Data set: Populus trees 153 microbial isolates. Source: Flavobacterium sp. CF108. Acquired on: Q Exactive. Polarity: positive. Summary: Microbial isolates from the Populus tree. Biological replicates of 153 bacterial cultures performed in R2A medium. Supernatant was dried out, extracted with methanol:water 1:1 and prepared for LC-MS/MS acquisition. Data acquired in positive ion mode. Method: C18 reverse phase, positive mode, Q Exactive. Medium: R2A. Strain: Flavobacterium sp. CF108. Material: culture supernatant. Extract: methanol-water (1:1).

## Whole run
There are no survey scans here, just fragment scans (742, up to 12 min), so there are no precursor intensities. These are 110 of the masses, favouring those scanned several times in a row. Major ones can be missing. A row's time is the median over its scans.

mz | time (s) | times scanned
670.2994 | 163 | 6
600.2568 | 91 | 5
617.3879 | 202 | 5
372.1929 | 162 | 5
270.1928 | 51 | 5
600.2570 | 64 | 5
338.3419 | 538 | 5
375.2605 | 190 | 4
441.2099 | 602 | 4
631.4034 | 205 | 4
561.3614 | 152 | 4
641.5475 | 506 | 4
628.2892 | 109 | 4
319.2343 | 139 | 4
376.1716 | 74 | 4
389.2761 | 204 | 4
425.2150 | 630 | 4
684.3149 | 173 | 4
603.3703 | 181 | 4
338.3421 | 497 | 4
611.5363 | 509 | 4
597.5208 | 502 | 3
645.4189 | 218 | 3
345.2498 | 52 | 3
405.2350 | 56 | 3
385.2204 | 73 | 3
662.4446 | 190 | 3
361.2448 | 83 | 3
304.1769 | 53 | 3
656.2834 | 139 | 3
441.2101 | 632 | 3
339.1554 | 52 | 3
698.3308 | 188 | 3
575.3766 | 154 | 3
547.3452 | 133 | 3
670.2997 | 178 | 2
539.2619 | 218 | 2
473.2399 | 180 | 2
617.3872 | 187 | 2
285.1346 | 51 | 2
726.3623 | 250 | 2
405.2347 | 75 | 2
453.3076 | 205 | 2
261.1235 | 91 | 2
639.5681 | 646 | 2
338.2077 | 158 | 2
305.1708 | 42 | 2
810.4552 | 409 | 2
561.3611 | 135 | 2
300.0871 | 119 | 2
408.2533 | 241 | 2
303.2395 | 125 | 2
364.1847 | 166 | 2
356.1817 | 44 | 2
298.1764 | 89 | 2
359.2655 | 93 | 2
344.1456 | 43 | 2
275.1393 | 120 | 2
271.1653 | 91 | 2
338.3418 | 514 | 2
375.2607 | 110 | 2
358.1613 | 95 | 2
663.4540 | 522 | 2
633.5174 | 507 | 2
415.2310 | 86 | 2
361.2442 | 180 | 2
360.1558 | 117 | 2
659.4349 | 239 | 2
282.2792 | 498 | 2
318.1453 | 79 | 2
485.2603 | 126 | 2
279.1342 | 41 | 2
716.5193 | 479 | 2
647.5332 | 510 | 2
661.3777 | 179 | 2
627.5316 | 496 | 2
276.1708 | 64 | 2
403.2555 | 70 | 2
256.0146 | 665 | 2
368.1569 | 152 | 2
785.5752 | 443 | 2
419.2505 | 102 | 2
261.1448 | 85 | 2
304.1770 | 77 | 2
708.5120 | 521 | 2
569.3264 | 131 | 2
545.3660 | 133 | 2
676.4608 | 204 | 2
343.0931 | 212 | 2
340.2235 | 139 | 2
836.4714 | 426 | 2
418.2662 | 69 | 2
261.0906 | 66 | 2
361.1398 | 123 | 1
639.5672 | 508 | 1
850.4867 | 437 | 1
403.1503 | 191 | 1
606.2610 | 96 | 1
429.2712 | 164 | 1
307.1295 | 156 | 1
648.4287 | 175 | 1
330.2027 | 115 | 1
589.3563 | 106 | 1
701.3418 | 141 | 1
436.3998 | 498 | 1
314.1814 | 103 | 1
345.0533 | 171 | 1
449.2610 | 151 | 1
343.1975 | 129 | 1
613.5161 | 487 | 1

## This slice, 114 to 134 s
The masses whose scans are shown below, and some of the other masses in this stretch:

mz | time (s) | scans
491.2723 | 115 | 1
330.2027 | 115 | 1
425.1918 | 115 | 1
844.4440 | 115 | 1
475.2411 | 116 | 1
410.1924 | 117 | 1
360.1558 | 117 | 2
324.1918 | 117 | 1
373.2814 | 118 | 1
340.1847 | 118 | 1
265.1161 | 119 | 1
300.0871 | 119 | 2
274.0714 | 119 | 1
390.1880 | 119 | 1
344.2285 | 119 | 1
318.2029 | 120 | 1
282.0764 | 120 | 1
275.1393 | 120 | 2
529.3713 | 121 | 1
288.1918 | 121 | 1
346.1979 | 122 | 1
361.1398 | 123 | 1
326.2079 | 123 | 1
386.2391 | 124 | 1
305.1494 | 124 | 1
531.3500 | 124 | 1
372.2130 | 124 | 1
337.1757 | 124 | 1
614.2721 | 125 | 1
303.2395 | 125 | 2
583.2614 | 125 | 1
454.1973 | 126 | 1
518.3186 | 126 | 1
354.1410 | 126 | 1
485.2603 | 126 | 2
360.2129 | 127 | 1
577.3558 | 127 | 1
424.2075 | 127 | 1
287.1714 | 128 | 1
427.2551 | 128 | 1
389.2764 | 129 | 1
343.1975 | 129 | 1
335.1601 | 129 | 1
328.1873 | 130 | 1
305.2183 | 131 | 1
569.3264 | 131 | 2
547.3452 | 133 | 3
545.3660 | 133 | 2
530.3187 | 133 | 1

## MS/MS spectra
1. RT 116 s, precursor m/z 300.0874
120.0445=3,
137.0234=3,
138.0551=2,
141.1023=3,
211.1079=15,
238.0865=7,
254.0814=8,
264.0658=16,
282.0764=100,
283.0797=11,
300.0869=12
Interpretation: Tentative composition C16H14NO5+. Confidence 0.70.
Peak assignments: 300.0869 precursor; 282.0764 C16H12NO4+ (H2O lost); 264.0658 C16H10NO3+ (2 H2O lost); 254.0814 C15H12NO3+ (CH2O2 lost); 238.0865 C15H12NO2+ (CH2O3 lost)

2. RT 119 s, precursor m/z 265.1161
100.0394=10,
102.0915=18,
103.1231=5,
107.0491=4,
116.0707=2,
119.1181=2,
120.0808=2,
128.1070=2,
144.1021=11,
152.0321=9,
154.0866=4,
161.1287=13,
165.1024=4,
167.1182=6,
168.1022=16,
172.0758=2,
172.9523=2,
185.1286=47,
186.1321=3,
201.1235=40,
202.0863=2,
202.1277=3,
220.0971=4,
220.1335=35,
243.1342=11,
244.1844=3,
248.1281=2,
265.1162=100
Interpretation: Tentative composition C11H18N2NaO4+. This scan alone may not settle the call. Confidence 0.79.
Peak assignments: 265.1162 precursor; 201.1235 C9H17N2O3+ (C2HNaO lost); 185.1286 C9H17N2O2+ (C2HNaO2 lost); 172.0758 C11H10NO+; 168.1022 C9H14NO2+ (C2H4NNaO2 lost); 167.1182 C9H15N2O+ (C2H3NaO3 lost); 165.1024 C9H13N2O+ (C2H5NaO3 lost); 161.1287 C7H17N2O2+ (C4HNaO2 lost); 154.0866 C8H12NO2+ (C3H6NNaO2 lost); 152.0321 C5H7NNaO3+ (C6H11NO lost); 144.1021 C7H14NO2+ (C4H4NNaO2 lost); 128.1070 C7H14NO+ (C4H4NNaO3 lost); 120.0808 C8H10N+ (C3H8NNaO4 lost); 116.0707 C5H10NO2+ (C6H8NNaO2 lost); 107.0491 C7H7O+ (C4H11N2NaO3 lost); 103.1231 C5H15N2+ (C6H3NaO4 lost); 102.0915 C5H12NO+ (C6H6NNaO3 lost); 100.0394 C4H6NO2+ (C7H12NNaO2 lost)

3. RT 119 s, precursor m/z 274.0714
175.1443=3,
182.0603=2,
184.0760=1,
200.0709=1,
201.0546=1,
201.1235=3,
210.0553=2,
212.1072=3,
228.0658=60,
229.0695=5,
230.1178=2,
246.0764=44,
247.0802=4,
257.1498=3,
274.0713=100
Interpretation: C14H12NO5+; most likely C14H11NO5 as [M+H]+. No structure assigned. Confidence 0.94.
Peak assignments: 274.0713 precursor; 246.0764 C13H12NO4+ (CO lost); 228.0658 C13H10NO3+ (CH2O2 lost)

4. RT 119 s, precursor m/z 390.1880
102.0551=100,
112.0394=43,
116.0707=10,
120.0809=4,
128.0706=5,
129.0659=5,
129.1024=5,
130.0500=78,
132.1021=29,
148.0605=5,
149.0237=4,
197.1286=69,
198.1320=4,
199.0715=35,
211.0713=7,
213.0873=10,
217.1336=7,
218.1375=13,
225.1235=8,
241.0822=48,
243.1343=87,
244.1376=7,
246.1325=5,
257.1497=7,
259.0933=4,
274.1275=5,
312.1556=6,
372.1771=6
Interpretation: C16H28N3O8+; most likely C16H27N3O8 as [M+H]+. No structure assigned. Confidence 0.98.
Peak assignments: 372.1771 C16H26N3O7+ (H2O lost); 312.1556 C14H22N3O5+ (C2H6O3 lost); 257.1497 C12H21N2O4+ (C4H7NO4 lost); 243.1343 C11H19N2O4+ (C5H9NO4 lost); 241.0822 C10H13N2O5+ (C6H15NO3 lost); 225.1235 C11H17N2O3+ (C5H11NO5 lost); 217.1336 C13H17N2O+; 213.0873 C9H13N2O4+ (C7H15NO4 lost); 211.0713 C9H11N2O4+ (C7H17NO4 lost); 199.0715 C8H11N2O4+ (C8H17NO4 lost); 197.1286 C10H17N2O2+ (C6H11NO6 lost); 149.0237 C8H5O3+; 148.0605 C5H10NO4+; 132.1021 C6H14NO2+; 130.0500 C5H8NO3+; 129.1024 C6H13N2O+; 129.0659 C5H9N2O2+; 128.0706 C6H10NO2+; 120.0809 C8H10N+; 116.0707 C5H10NO2+; 112.0394 C5H6NO2+; 102.0551 C4H8NO2+

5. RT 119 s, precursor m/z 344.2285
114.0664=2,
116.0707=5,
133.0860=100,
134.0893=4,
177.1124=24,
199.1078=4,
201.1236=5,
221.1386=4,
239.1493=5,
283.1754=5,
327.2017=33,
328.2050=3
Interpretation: [M+NH4]+ of C14H30O8, probably heptaethylene glycol, OCCOCCOCCOCCOCCOCCOCCO. Confidence 0.80.
Peak assignments: 327.2017 C14H31O8+ (NH3 lost); 283.1754 C12H27O7+ (*OCCOCCOCCOCCOCCOCCO); 239.1493 C10H23O6+ (*OCCOCCOCCOCCOCCO); 177.1124 C8H17O4+ (*CCOCCOCCOCCO); 133.0860 C6H13O3+ (*CCOCCOCCO)
Chance of each structure for C14H30O8 [M+NH4]+: heptaethylene glycol, OCCOCCOCCOCCOCCOCCOCCO, p=80%; none of these, p=20%

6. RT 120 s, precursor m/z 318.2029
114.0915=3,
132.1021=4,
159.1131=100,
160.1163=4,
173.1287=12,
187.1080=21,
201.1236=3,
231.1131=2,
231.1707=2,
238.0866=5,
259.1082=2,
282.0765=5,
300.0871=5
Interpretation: C14H28N3O5+; most likely C14H27N3O5 as [M+H]+. No structure assigned. Confidence 0.99.
Peak assignments: 187.1080 C8H15N2O3+ (C6H13NO2 lost); 173.1287 C8H17N2O2+ (C6H11NO3 lost); 159.1131 C7H15N2O2+ (C7H13NO3 lost); 132.1021 C6H14NO2+ (C8H14N2O3 lost)
Chance of each structure for C14H27N3O5 [M+H]+: Ser-Val-Leu, CC(C)CC(NC(=O)C(NC(=O)C(N)CO)C(C)C)C(=O)O, p=25%; Ser-Val-Ile, CCC(C)C(NC(=O)C(NC(=O)C(N)CO)C(C)C)C(=O)O, p=12%; none of these, p=63%

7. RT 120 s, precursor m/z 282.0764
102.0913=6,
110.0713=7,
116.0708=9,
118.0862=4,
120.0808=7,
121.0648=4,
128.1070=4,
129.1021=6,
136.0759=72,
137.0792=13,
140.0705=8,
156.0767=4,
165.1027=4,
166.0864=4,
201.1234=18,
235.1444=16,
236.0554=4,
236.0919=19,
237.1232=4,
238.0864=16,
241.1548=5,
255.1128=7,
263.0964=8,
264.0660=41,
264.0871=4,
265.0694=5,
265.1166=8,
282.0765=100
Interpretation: Precursor loses H2O to 264.0660, CO2 to 238.0864. Formula candidates: C16H12NO4+ 0.91. If right, neutral C16H11NO4, [M+H]+. If C16H12NO4+: assigned ions: 264.0660 C16H10NO3+, 238.0864 C15H12NO2+. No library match.

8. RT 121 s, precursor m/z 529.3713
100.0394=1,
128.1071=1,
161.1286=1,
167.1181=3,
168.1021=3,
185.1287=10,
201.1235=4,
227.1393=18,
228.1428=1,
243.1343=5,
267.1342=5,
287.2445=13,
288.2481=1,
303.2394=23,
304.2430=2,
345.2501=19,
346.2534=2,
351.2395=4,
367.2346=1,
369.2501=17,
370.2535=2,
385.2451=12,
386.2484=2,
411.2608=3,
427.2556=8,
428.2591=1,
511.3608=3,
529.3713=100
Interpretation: C25H49N6O6+; most likely C25H48N6O6 as [M+H]+. No structure assigned. Confidence 0.99.
Peak assignments: 529.3713 precursor; 511.3608 C25H47N6O5+ (H2O lost); 427.2556 C20H35N4O6+ (C5H14N2 lost); 411.2608 C20H35N4O5+ (C5H14N2O lost); 385.2451 C18H33N4O5+ (C7H16N2O lost); 369.2501 C18H33N4O4+ (C7H16N2O2 lost); 367.2346 C18H31N4O4+ (C7H18N2O2 lost); 351.2395 C18H31N4O3+ (C7H18N2O3 lost); 345.2501 C16H33N4O4+ (C9H16N2O2 lost); 303.2394 C14H31N4O3+; 287.2445 C14H31N4O2+; 267.1342 C13H19N2O4+; 243.1343 C11H19N2O4+; 227.1393 C11H19N2O3+; 201.1235 C9H17N2O3+; 185.1287 C9H17N2O2+; 168.1021 C9H14NO2+; 167.1181 C9H15N2O+; 161.1286 C7H17N2O2+; 128.1071 C7H14NO+; 100.0394 C4H6NO2+
Chance of each structure for C25H48N6O6 [M+H]+: CC(=O)NCCCCCNC(=O)CCC(=O)NCCCCCNC(=O)CCC(=O)N(O)CCCCCN (in silico), p=5%; CC(=O)NCCCCCNC(=O)CCC(=O)N(O)CCCCCNC(=O)CCC(=O)NCCCCCN (in silico), p=4%; CC(=O)NCCCCCNC(=O)CCC(=O)NCCCCCNC(=O)CCC(=O)NCCCCCNO, p=3%; none of these, p=88%

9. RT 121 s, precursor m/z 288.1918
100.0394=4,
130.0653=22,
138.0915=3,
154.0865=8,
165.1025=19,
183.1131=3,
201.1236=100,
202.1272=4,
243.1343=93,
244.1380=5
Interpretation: C13H26N3O4+; most likely C13H25N3O4 as [M+H]+. No structure assigned. This scan alone may not settle the call. Confidence 0.91.
Peak assignments: 243.1343 C11H19N2O4+ (C2H7N lost); 201.1236 C9H17N2O3+ (C4H9NO lost); 154.0865 C8H12NO2+ (C5H14N2O2 lost); 130.0653 C9H8N+; 100.0394 C4H6NO2+ (C9H20N2O2 lost)
Chance of each structure for C13H25N3O4 [M+H]+: Val-Gly-Ile, CCC(C)C(NC(=O)CNC(=O)C(N)C(C)C)C(=O)O, p=14%; Val-Gly-Leu, CC(C)CC(NC(=O)CNC(=O)C(N)C(C)C)C(=O)O, p=4%; none of these, p=82%

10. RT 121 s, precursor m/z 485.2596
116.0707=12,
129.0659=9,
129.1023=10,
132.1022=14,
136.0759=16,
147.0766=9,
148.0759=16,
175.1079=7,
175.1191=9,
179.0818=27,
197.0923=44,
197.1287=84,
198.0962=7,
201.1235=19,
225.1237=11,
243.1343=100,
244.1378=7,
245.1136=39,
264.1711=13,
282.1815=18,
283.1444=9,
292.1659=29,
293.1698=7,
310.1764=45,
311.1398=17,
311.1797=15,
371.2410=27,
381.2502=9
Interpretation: Tentative composition C22H37N4O8+. Confidence 0.53.
Peak assignments: 381.2502 C19H33N4O4+ (C3H4O4 lost); 371.2410 C18H33N3O5+•; 310.1764 C15H24N3O4+ (C7H13NO4 lost); 292.1659 C15H22N3O3+ (C7H15NO5 lost); 282.1815 C14H24N3O3+; 264.1711 C14H22N3O2+; 245.1136 C10H17N2O5+; 243.1343 C11H19N2O4+; 225.1237 C11H17N2O3+; 201.1235 C9H17N2O3+; 197.1287 C10H17N2O2+; 197.0923 C9H13N2O3+; 179.0818 C9H11N2O2+; 175.1191 C6H15N4O2+; 175.1079 C7H15N2O3+; 148.0759 C9H10NO+; 147.0766 C5H11N2O3+; 136.0759 C8H10NO+; 132.1022 C6H14NO2+; 129.1023 C6H13N2O+; 129.0659 C5H9N2O2+; 116.0707 C5H10NO2+

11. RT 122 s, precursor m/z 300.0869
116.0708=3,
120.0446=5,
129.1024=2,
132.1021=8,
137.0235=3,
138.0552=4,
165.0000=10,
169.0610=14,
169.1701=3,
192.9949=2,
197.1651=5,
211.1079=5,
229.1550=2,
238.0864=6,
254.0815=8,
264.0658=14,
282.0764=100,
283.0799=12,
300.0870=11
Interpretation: Tentative composition C16H14NO5+. Confidence 0.70.
Peak assignments: 300.0870 precursor; 282.0764 C16H12NO4+ (H2O lost); 264.0658 C16H10NO3+ (2 H2O lost); 254.0815 C15H12NO3+ (CH2O2 lost); 238.0864 C15H12NO2+ (CH2O3 lost); 120.0446 C7H6NO+ (C9H8O4 lost)

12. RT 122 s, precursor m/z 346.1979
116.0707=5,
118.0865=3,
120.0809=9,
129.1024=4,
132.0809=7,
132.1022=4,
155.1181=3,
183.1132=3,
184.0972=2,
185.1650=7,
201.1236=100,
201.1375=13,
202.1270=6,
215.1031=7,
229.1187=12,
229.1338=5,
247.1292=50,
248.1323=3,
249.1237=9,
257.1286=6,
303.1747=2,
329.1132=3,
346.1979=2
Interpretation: C15H28N3O6+; most likely C15H27N3O6 as [M+H]+. No structure assigned. Confidence 0.98.
Peak assignments: 346.1979 precursor; 257.1286 C15H17N2O2+; 249.1237 C13H17N2O3+; 247.1292 C10H19N2O5+ (C5H9NO lost); 229.1338 C14H17N2O+; 229.1187 C10H17N2O4+ (C5H11NO2 lost); 215.1031 C9H15N2O4+ (C6H13NO2 lost); 201.1236 C9H17N2O3+ (C6H11NO3 lost); 185.1650 C10H21N2O+ (C5H7NO5 lost); 132.0809 C9H10N+; 120.0809 C8H10N+; 116.0707 C5H10NO2+
Chance of each structure for C15H27N3O6 [M+H]+: Asp-Ile-Val, CCC(C)C(NC(=O)C(N)CC(=O)O)C(=O)NC(C(=O)O)C(C)C, p=4%; Asp-Leu-Val, CC(C)CC(NC(=O)C(N)CC(=O)O)C(=O)NC(C(=O)O)C(C)C, p=3%; Leu-Asp-Val, CC(C)CC(N)C(=O)NC(CC(=O)O)C(=O)NC(C(=O)O)C(C)C, p=3%; none of these, p=90%

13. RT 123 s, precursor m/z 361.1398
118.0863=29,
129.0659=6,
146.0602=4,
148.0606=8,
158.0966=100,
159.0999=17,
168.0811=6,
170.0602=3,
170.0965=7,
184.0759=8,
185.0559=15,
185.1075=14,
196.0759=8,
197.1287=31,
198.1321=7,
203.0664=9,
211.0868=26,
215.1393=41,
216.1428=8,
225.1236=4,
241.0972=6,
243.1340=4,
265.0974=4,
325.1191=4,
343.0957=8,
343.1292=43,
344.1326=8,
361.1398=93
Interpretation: C18H21N2O6+; most likely C18H20N2O6 as [M+H]+. No structure assigned. Confidence 0.81.
Peak assignments: 361.1398 precursor; 343.1292 C18H19N2O5+ (H2O lost); 241.0972 C14H13N2O2+ (C4H8O4 lost); 225.1236 C11H17N2O3+ (C7H4O3 lost); 211.0868 C13H11N2O+ (C5H10O5 lost); 203.0664 C7H11N2O5+ (C11H10O lost); 197.1287 C10H17N2O2+ (C8H4O4 lost); 196.0759 C13H10NO+ (C5H11NO5 lost); 185.1075 C12H13N2+ (C6H8O6 lost); 185.0559 C7H9N2O4+ (C11H12O2 lost); 184.0759 C12H10NO+ (C6H11NO5 lost); 170.0965 C12H12N+ (C6H9NO6 lost); 168.0811 C12H10N+ (C6H11NO6 lost); 158.0966 C11H12N+; 148.0606 C5H10NO4+; 129.0659 C5H9N2O2+; 118.0863 C5H12NO2+

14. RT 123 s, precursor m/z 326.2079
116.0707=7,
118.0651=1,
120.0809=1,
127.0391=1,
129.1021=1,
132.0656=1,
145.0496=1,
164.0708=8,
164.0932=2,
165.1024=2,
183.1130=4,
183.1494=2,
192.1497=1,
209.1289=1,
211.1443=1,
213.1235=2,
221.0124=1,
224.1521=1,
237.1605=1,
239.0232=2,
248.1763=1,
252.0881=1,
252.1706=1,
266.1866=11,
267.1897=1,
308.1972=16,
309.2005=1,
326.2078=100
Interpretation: Tentative composition C16H28N3O4+. Confidence 0.83.
Peak assignments: 326.2078 precursor; 308.1972 C16H26N3O3+ (H2O lost); 266.1866 C14H24N3O2+ (C2H4O2 lost); 252.1706 C13H22N3O2+ (C3H6O2 lost); 248.1763 C14H22N3O+ (C2H6O3 lost); 237.1605 C13H21N2O2+ (C3H7NO2 lost); 213.1235 C10H17N2O3+ (C6H11NO lost); 211.1443 C11H19N2O2+ (C5H9NO2 lost); 209.1289 C11H17N2O2+ (C5H11NO2 lost); 192.1497 C11H18N3+ (C5H10O4 lost); 183.1494 C10H19N2O+ (C6H9NO3 lost); 183.1130 C9H15N2O2+ (C7H13NO2 lost); 165.1024 C9H13N2O+ (C7H15NO3 lost); 164.0708 C9H10NO2+ (C7H18N2O2 lost); 145.0496 C6H9O4+ (C10H19N3 lost); 132.0656 C5H10NO3+ (C11H18N2O lost); 129.1021 C6H13N2O+ (C10H15NO3 lost); 127.0391 C6H7O3+ (C10H21N3O lost); 120.0809 C8H10N+; 118.0651 C8H8N+; 116.0707 C5H10NO2+

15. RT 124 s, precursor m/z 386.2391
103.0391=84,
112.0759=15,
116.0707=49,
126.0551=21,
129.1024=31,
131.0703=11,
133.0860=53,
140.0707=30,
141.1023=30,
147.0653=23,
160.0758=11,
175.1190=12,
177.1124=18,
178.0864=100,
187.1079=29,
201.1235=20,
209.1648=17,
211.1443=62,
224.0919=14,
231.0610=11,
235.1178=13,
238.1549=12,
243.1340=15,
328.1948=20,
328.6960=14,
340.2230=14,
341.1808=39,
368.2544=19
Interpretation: Tentative composition C16H36NO9+. This scan alone may not settle the call. Confidence 0.74.
Peak assignments: 341.1808 C14H29O9+ (C2H7N lost); 178.0864 C10H12NO2+; 177.1124 C8H17O4+; 160.0758 C10H10NO+; 147.0653 C6H11O4+; 133.0860 C6H13O3+; 131.0703 C6H11O3+; 103.0391 C4H7O3+

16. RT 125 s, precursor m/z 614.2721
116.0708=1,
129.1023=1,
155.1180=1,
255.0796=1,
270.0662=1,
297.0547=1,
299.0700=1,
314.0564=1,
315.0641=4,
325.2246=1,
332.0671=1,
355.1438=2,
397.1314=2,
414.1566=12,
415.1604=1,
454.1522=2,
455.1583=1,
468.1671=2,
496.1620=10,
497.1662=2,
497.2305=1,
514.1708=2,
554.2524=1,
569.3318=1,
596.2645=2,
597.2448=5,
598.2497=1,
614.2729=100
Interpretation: Precursor loses NH3 to 597.2448. Small ions: 155.1180 C8H15N2O+, 129.1023 C6H13N2O+, 116.0708 C5H10NO2+. Formula candidates: C30H35F3N7O4+ 0.49; C26H45N3NaO10S+ 0.48. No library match.

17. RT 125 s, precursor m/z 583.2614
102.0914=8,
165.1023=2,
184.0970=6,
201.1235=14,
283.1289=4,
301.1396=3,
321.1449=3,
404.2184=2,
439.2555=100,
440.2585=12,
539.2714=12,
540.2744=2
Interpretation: Precursor loses CO2 to 539.2714. Small ions: 102.0914 C5H12NO+. Formula: undetermined. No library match.

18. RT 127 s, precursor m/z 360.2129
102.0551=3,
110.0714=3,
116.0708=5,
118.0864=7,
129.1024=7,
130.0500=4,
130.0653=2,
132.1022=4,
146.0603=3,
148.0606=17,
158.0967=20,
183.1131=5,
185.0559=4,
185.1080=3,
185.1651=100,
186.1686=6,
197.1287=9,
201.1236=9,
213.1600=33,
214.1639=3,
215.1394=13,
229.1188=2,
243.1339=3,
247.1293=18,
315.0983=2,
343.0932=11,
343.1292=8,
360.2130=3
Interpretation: [M+H]+ of C16H29N3O6; a weak lead is Ile-Val-Glu, CCC(C)C(N)C(=O)NC(C(=O)NC(CCC(=O)O)C(=O)O)C(C)C or something close to it. Confidence 0.50.
Peak assignments: 360.2130 precursor; 247.1293 C10H19N2O5+ (C6H11NO lost); 215.1394 C10H19N2O3+ (C6H11NO3 lost); 213.1600 C11H21N2O2+ (C5H9NO4 lost); 201.1236 C9H17N2O3+ (C7H13NO3 lost); 197.1287 C10H17N2O2+ (C6H13NO4 lost); 185.1651 C10H21N2O+ (C6H9NO5 lost); 183.1131 C9H15N2O2+ (C7H15NO4 lost); 158.0967 C11H12N+; 148.0606 C5H10NO4+; 132.1022 C6H14NO2+; 129.1024 C6H13N2O+; 118.0864 C5H12NO2+; 116.0708 C5H10NO2+

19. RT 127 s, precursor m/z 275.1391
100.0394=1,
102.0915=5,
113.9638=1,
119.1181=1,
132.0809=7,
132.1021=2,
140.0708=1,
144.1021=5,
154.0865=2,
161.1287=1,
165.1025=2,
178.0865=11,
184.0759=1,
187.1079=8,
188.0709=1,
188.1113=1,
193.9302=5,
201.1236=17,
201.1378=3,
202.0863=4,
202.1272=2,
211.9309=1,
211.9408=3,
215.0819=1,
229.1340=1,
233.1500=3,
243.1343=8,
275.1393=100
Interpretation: C15H19N2O3+; most likely C15H18N2O3 as [M+H]+. No structure assigned. Confidence 0.82.
Peak assignments: 275.1393 precursor; 229.1340 C14H17N2O+ (CH2O2 lost); 215.0819 C12H11N2O2+ (C3H8O lost); 202.0863 C12H12NO2+ (C3H7NO lost); 188.0709 C11H10NO2+ (C4H9NO lost); 187.1079 C8H15N2O3+ (C7H4 lost); 184.0759 C12H10NO+ (C3H9NO2 lost); 178.0865 C10H12NO2+ (C5H7NO lost); 165.1025 C9H13N2O+ (C6H6O2 lost); 154.0865 C8H12NO2+ (C7H7NO lost); 144.1021 C7H14NO2+ (C8H5NO lost); 140.0708 C7H10NO2+ (C8H9NO lost); 132.1021 C6H14NO2+ (C9H5NO lost); 132.0809 C9H10N+ (C6H9NO3 lost); 102.0915 C5H12NO+ (C10H7NO2 lost); 100.0394 C4H6NO2+ (C11H13NO lost)

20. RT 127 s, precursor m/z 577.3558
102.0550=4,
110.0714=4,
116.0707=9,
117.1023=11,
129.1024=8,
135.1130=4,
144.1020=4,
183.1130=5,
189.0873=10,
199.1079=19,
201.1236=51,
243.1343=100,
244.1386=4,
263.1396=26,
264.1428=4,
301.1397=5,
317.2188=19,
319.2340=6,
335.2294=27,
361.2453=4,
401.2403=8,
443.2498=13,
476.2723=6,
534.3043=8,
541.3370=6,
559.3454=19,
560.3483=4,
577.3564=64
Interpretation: [M+H]+ of C25H48N6O9; a weak lead is CC(=O)N(O)CCCCCNC(=O)CCC(=O)N(O)CCCCCNC(=O)CCC(=O)NCCCCCN(O)O or something close to it. Confidence 0.52. Likely class: Fatty Acyls.
Peak assignments: 577.3564 precursor; 559.3454 C25H47N6O8+ (H2O lost); 476.2723 C20H38N5O8+ (C5H11NO lost); 443.2498 C20H35N4O7+ (C5H14N2O2 lost); 401.2403 C18H33N4O6+ (C7H16N2O3 lost); 361.2453 C16H33N4O5+; 335.2294 C14H31N4O5+; 319.2340 C14H31N4O4+; 317.2188 C14H29N4O4+; 301.1397 C13H21N2O6+; 263.1396 C14H19N2O3+; 243.1343 C11H19N2O4+; 201.1236 C9H17N2O3+; 199.1079 C9H15N2O3+; 189.0873 C7H13N2O4+; 183.1130 C9H15N2O2+; 144.1020 C7H14NO2+; 135.1130 C5H15N2O2+; 129.1024 C6H13N2O+; 117.1023 C5H13N2O+; 116.0707 C5H10NO2+; 110.0714 C5H8N3+; 102.0550 C4H8NO2+
Chance of each structure for C25H48N6O9 [M+H]+: CC(=O)N(O)CCCCCNC(=O)CCC(=O)N(O)CCCCCNC(=O)CCC(=O)N(O)CCCC(O)CN (in silico), p=7%; CC(=O)N(O)CCCCCNC(=O)CCC(=O)N(O)CCCCCNC(=O)CCC(=O)NCCCCCN(O)O, p=7%; CC(=O)N(O)CCCCCNC(=O)CCC(=O)N(O)CCCCCNC(=O)C(O)CC(=O)N(O)CCCCCN (in silico), p=3%; none of these, p=83%

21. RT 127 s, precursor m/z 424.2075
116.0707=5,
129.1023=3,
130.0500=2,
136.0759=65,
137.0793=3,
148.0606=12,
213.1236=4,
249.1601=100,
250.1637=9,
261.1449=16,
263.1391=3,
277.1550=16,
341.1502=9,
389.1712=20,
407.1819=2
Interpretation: C20H30N3O7+; most likely C20H29N3O7 as [M+H]+. No structure assigned. Confidence 0.99.
Peak assignments: 389.1712 C20H25N2O6+ (H2O + NH3 lost); 341.1502 C19H21N2O4+; 277.1550 C15H21N2O3+ (C5H9NO4 lost); 261.1449 C11H21N2O5+ (C9H9NO2 lost); 249.1601 C14H21N2O2+ (C6H9NO5 lost); 213.1236 C10H17N2O3+; 148.0606 C5H10NO4+; 136.0759 C8H10NO+; 116.0707 C5H10NO2+
Chance of each structure for C20H29N3O7 [M+H]+: Tyr-Leu-Glu, CC(C)CC(NC(=O)C(N)Cc1ccc(O)cc1)C(=O)NC(CCC(=O)O)C(=O)O, p=10%; Leu-Tyr-Glu, CC(C)CC(N)C(=O)NC(Cc1ccc(O)cc1)C(=O)NC(CCC(=O)O)C(=O)O, p=4%; none of these, p=86%

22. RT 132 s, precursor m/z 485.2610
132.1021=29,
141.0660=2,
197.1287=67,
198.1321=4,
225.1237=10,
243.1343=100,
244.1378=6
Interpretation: The ion is C22H37N4O8+. Confidence 0.98.
Peak assignments: 243.1343 C11H19N2O4+; 225.1237 C11H17N2O3+; 197.1287 C10H17N2O2+; 132.1021 C6H14NO2+

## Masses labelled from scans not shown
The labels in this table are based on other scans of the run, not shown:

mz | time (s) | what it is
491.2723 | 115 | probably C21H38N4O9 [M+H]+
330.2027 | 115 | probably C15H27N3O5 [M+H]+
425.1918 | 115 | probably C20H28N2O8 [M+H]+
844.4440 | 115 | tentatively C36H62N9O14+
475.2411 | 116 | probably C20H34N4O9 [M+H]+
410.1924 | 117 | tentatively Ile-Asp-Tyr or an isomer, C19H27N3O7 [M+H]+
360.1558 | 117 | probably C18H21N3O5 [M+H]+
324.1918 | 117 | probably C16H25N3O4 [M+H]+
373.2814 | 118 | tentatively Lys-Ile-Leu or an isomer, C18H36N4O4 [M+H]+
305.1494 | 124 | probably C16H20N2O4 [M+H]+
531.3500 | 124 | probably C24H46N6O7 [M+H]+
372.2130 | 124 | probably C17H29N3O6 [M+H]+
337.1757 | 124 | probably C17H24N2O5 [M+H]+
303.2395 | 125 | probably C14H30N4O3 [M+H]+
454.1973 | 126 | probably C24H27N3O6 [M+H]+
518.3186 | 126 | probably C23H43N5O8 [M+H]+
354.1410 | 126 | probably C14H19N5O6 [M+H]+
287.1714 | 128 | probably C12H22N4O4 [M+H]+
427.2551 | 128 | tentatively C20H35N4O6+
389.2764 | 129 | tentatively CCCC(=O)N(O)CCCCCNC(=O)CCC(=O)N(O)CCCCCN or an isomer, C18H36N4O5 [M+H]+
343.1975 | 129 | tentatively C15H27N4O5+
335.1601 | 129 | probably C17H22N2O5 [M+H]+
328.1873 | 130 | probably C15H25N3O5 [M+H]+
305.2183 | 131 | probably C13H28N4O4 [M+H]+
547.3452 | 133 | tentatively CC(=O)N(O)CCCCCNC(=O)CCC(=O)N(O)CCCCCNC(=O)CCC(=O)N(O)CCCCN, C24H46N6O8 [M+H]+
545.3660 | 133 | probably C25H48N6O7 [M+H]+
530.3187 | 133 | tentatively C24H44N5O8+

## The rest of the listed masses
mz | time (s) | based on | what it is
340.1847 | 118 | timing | probably [M+Na]+ of the molecule that gives 318.2029 (C14H27N3O5)
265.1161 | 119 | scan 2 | tentatively C11H18N2NaO4+
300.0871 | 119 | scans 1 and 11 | tentatively C16H14NO5+
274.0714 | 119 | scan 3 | probably C14H11NO5 [M+H]+
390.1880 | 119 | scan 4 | probably C16H27N3O8 [M+H]+
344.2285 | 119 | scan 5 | likely heptaethylene glycol, C14H30O8 [M+NH4]+, usually a lab contaminant
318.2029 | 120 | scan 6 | probably C14H27N3O5 [M+H]+
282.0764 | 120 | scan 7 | unassigned
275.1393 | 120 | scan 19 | probably C15H18N2O3 [M+H]+
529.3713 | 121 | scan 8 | probably C25H48N6O6 [M+H]+
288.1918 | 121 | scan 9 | probably C13H25N3O4 [M+H]+
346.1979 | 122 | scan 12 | probably C15H27N3O6 [M+H]+
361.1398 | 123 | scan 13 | probably C18H20N2O6 [M+H]+
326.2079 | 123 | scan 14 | tentatively C16H28N3O4+
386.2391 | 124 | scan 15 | tentatively C16H36NO9+
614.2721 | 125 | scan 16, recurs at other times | unassigned (perhaps background, or a peak's tail)
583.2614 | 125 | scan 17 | unassigned
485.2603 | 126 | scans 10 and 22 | tentatively C22H37N4O8+
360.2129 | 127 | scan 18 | tentatively Ile-Val-Glu or an isomer, C16H29N3O6 [M+H]+
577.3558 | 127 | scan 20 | tentatively CC(=O)N(O)CCCCCNC(=O)CCC(=O)N(O)CCCCCNC(=O)CCC(=O)NCCCCCN(O)O or an isomer, C25H48N6O9 [M+H]+
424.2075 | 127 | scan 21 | probably C20H29N3O7 [M+H]+
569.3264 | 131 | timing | probably [M+Na]+ of the molecule that gives 547.3452 (C24H46N6O8)

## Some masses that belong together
- At 120 s, 2 masses probably come from one molecule, C14H27N3O5: 318.2029 [M+H]+ and 340.1847 [M+Na]+.
- At 133 s, 2 masses probably come from one molecule, tentatively CC(=O)N(O)CCCCCNC(=O)CCC(=O)N(O)CCCCCNC(=O)CCC(=O)N(O)CCCCN (C24H46N6O8): 547.3452 [M+H]+ and 569.3264 [M+Na]+.